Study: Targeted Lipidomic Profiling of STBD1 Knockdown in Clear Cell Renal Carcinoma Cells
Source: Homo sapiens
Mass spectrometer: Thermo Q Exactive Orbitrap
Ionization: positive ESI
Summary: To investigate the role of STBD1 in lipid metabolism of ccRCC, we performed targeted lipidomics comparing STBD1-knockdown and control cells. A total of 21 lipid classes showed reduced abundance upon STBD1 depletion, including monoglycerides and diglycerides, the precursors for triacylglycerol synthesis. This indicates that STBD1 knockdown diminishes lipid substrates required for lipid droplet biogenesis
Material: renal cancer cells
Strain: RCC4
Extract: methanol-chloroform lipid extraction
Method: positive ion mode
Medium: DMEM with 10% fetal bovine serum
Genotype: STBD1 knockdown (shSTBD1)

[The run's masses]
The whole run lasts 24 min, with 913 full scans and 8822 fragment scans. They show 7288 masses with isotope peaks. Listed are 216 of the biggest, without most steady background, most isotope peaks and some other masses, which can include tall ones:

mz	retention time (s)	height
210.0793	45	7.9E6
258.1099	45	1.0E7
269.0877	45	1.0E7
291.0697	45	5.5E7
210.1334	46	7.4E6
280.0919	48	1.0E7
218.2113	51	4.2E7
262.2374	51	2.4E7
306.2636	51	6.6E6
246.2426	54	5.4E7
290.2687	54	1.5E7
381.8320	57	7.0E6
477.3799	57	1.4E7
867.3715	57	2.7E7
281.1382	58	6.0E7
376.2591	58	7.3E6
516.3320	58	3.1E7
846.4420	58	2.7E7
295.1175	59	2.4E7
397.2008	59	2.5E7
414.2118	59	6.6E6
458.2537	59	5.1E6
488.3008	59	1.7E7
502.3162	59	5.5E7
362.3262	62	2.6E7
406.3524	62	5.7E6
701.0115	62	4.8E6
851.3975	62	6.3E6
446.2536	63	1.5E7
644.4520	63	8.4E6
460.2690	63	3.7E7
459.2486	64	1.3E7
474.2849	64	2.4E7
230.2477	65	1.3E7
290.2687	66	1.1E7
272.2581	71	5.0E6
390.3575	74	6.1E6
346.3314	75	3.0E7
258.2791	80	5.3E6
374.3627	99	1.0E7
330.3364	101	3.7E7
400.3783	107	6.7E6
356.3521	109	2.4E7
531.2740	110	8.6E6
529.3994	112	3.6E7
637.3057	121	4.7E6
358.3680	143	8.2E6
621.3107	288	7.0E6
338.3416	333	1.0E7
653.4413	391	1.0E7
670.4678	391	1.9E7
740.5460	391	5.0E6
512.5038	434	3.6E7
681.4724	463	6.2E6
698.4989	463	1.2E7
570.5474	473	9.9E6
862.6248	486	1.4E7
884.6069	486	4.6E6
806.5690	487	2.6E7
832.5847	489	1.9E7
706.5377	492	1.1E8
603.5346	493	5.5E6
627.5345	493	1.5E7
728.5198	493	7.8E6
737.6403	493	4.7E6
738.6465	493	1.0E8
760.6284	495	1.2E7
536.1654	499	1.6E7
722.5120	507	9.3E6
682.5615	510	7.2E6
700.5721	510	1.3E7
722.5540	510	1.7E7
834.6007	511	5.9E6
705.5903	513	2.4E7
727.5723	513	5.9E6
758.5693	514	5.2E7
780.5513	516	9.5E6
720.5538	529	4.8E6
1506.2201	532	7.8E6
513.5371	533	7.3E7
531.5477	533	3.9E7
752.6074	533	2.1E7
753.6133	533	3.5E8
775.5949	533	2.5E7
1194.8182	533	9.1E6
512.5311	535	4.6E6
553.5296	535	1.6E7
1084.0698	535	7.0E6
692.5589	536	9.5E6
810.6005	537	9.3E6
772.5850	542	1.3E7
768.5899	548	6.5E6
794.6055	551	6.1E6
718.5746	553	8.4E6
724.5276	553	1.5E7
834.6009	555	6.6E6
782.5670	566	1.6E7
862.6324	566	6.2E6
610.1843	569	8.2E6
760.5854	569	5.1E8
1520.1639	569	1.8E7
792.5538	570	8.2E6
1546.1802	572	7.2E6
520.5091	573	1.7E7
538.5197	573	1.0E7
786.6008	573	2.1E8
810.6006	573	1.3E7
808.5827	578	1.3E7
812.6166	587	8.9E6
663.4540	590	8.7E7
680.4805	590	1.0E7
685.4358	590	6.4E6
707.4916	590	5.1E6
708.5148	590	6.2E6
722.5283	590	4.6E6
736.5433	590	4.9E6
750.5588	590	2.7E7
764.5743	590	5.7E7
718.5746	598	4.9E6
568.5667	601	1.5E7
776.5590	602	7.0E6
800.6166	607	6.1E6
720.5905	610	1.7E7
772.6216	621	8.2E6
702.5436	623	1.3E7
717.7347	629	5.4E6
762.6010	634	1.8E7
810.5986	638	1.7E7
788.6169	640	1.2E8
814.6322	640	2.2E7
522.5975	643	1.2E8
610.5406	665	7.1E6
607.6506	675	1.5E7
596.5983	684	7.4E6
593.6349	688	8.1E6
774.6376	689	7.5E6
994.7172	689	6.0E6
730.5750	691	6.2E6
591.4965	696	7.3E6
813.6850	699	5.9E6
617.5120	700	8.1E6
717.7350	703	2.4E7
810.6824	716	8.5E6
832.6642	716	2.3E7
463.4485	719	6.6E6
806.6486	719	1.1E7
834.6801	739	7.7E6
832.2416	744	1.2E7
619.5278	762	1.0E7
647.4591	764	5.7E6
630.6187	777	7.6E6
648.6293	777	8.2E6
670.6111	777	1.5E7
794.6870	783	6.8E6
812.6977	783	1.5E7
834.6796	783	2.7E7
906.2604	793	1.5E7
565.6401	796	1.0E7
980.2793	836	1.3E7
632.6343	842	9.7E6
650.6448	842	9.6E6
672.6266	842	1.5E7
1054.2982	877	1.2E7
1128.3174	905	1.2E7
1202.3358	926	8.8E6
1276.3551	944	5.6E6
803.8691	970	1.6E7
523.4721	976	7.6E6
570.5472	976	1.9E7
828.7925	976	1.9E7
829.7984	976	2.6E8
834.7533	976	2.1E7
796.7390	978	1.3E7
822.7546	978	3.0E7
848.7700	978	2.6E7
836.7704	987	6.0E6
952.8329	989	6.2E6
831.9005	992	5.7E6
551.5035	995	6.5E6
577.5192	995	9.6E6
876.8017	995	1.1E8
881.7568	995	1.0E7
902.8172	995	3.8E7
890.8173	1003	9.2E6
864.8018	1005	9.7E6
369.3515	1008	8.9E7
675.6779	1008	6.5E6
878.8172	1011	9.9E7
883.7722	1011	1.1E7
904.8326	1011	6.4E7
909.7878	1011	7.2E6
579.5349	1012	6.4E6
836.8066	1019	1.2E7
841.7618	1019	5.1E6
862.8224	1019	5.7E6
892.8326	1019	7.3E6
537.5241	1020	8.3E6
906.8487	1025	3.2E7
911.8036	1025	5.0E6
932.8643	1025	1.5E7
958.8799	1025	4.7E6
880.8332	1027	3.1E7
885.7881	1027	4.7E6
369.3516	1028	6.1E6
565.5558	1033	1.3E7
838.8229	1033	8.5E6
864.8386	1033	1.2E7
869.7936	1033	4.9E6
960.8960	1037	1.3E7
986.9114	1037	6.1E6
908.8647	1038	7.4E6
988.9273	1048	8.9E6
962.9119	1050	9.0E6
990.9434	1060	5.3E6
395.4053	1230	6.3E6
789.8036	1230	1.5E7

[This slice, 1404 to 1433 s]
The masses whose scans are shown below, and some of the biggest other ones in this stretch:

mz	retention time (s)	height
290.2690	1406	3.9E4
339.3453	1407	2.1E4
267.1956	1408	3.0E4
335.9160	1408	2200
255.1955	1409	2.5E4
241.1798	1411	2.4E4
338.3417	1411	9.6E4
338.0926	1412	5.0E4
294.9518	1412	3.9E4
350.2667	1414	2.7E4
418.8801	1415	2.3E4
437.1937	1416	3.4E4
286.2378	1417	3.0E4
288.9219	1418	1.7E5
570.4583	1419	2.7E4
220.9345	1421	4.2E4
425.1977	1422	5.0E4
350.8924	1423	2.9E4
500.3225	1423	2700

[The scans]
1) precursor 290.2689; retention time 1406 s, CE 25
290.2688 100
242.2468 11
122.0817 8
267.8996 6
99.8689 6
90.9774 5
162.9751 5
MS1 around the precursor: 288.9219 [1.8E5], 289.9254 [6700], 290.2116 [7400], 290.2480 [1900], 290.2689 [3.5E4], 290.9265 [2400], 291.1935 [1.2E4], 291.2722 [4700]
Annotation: Best ion formula, uncertain: C16H36NO3+. This scan alone may not settle the call.

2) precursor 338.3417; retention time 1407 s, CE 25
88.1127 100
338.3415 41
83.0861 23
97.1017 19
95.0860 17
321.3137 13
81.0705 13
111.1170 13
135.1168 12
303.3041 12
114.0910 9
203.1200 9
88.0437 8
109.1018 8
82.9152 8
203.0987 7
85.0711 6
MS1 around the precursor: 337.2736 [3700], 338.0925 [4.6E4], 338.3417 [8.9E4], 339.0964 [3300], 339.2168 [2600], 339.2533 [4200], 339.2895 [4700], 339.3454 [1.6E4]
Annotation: Fragment formulas: 97.1017 C7H13+, 88.1127 C5H14N+, 83.0861 C6H11+. Probably FA 22:1 amide, C22H43NO, as [M+H]+. (p = 0.82)

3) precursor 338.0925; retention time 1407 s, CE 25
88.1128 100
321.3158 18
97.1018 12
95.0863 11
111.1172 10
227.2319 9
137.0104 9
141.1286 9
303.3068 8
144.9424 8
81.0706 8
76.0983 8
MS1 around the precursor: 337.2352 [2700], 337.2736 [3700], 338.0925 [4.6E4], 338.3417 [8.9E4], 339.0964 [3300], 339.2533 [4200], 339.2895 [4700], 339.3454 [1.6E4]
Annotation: Fragments with one fitting formula: 141.1286 C9H17O+, 111.1172 C8H15+, 97.1018 C7H13+, 95.0863 C7H11+, 88.1128 C5H14N+. The spectrum may be mixed.

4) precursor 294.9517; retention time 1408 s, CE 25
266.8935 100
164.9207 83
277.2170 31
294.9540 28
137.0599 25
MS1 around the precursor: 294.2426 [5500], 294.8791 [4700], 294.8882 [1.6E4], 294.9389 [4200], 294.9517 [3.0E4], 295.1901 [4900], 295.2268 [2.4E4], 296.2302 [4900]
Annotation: Reads as inorganic or metal-containing ion. (p = 0.80) The spectrum may be mixed.

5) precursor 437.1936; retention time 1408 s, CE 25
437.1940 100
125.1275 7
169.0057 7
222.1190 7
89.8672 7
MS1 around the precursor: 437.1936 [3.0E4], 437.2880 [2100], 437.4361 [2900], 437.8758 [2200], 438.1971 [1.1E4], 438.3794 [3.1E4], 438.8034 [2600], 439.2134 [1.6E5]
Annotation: Best ion formula, uncertain: C24H30NaO6+. Another ion of the same compound would help confirm this.

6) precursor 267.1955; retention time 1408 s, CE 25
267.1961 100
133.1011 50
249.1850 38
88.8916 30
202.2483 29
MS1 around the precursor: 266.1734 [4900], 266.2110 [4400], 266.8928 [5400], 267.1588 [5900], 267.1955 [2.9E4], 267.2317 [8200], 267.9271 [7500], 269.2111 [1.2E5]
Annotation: Best ion formula, uncertain: C16H27O3+.

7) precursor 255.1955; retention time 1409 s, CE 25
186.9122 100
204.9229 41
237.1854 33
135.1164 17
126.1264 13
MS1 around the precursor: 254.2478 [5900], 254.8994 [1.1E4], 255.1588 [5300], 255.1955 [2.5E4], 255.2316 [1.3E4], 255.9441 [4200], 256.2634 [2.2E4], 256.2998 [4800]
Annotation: Composition C15H27O3+; not identified further. Another ion of the same compound would help confirm this. Much of the strong signal is not assigned to this ion. The spectrum may be mixed.

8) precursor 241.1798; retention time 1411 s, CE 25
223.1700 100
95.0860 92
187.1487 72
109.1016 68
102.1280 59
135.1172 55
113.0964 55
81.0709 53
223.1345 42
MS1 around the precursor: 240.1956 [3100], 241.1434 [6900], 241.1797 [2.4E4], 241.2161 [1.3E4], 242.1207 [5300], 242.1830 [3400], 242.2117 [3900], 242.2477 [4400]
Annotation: Fragments: 223.1700 C14H23O2+, 187.1487 C14H19+, 109.1016 C8H13+, 95.0860 C7H11+. Composition C14H25O3+; not identified further. (p = 0.99).
Structure candidates for C14H24O3 [M+H]+, most likely first:
CCCCCCCCCC(=O)OCC#CCO (in silico) (6%)
oxacyclopentadecane-2,12-dione, O=C1CCCCCCCCCC(=O)OCCC1 (3%)
none of these (91%)

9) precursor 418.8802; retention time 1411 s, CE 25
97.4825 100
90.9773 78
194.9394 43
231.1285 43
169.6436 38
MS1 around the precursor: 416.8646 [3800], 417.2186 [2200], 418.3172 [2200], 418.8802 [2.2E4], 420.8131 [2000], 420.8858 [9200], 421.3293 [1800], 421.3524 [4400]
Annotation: Reads as inorganic or metal-containing ion. This scan alone may not settle the call. (p = 0.78)

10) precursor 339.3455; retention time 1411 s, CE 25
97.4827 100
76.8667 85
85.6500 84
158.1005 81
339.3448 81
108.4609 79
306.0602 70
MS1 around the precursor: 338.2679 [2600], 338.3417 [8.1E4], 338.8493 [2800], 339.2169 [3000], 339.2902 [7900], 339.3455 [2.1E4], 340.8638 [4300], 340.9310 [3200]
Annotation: Composition C22H44NO+; not identified further. What was isolated is the M+1 isotope of that ion.

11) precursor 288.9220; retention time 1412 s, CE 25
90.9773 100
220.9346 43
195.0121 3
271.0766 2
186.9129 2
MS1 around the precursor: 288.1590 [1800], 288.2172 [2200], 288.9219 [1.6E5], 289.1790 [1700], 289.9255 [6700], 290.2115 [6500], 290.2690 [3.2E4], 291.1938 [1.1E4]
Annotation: Reads as inorganic or metal-containing ion. (p = 0.65)

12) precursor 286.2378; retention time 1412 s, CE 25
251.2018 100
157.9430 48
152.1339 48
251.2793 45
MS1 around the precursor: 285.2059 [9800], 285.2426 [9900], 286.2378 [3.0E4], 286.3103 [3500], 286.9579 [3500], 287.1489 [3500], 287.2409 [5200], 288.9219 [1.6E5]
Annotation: Best ion formula, uncertain: C16H32NO3+.

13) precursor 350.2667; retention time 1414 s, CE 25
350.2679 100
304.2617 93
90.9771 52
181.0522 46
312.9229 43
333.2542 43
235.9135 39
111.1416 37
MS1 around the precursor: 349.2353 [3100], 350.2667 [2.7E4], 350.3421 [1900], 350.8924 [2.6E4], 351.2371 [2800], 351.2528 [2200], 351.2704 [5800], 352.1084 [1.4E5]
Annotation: Composition C19H37NNaO3+; not identified further. This scan alone may not settle the call.

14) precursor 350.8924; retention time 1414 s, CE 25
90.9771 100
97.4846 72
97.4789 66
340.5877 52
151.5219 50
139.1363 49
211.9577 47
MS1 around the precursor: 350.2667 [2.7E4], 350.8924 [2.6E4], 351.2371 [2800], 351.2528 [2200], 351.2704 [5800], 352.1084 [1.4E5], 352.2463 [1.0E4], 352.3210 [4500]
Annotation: Reads as inorganic or metal-containing ion. This scan alone may not settle the call. (p = 0.78)

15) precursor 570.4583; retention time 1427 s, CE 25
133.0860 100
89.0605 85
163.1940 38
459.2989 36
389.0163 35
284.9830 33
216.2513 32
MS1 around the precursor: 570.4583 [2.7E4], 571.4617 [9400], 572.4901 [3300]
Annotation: Ion C29H64NO9+, likely [M+NH4]+ of C29H60O9; structure open. This scan alone may not settle the call. (p = 0.86).
Structure candidates for C29H60O9 [M+NH4]+, most likely first:
CCCCCCCCCCCCCOCCOCCOCCOCCOCCOCCOCCOCCO (29%)
CC(C)CCCCCCCCCCOCCOCCOCCOCCOCCOCCOCCOCCO (4%)
CCCCCCCCCCCCOCC(C)OCCOCCOCCOCCOCCOCCOCCO (3%)
none of these (64%)

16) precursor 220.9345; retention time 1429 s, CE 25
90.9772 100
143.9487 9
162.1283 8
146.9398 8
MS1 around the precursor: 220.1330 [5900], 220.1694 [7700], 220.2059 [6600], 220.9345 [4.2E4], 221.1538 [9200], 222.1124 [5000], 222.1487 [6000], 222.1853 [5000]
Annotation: Reads as inorganic or metal-containing ion. (p = 0.65)

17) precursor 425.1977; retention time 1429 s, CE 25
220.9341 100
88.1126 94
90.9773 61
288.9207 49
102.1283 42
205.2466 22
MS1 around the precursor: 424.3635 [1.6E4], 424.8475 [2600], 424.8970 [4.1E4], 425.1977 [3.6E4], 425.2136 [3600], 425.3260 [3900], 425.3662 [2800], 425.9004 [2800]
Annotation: Fragments with one fitting formula: 102.1283 C6H16N+, 88.1126 C5H14N+. The spectrum may be mixed.

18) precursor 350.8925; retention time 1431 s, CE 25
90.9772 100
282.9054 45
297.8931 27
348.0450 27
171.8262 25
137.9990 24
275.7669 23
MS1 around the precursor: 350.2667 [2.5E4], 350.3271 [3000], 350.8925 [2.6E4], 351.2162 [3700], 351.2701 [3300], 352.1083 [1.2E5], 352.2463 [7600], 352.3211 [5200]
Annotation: Reads as inorganic or metal-containing ion. (p = 0.65)

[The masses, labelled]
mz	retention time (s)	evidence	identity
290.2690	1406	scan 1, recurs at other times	tentatively C16H36NO3+ (perhaps background, or a peak's tail)
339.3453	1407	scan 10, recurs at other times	perhaps an isotope peak of C22H44NO+ (perhaps background, or a peak's tail)
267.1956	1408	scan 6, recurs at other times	tentatively C16H27O3+ (perhaps background, or a peak's tail)
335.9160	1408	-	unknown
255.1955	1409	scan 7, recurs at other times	probably C15H27O3+ (the spectrum may be mixed) (perhaps background, or a peak's tail)
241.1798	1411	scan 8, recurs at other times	C14H25O3+ (perhaps background, or a peak's tail)
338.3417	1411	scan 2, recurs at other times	likely FA 22:1 amide, C22H43NO [M+H]+, usually a lab contaminant (perhaps background, or a peak's tail)
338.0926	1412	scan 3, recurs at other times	unknown (perhaps background, or a peak's tail)
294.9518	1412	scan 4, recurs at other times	probably an inorganic or metal-containing ion (perhaps background, or a peak's tail)
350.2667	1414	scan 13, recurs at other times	probably C19H37NNaO3+ (perhaps background, or a peak's tail)
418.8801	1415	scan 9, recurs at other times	probably an inorganic or metal-containing ion (perhaps background, or a peak's tail)
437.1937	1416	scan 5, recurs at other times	tentatively C24H30NaO6+ (perhaps background, or a peak's tail)
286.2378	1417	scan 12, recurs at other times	tentatively C16H32NO3+ (perhaps background, or a peak's tail)
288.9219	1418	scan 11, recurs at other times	probably an inorganic or metal-containing ion (perhaps background, or a peak's tail)
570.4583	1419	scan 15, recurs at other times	probably C29H60O9 [M+NH4]+ (perhaps background, or a peak's tail)
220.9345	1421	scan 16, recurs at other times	probably an inorganic or metal-containing ion (perhaps background, or a peak's tail)
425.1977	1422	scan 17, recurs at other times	unknown (perhaps background, or a peak's tail)
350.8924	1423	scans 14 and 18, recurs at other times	probably an inorganic or metal-containing ion (perhaps background, or a peak's tail)
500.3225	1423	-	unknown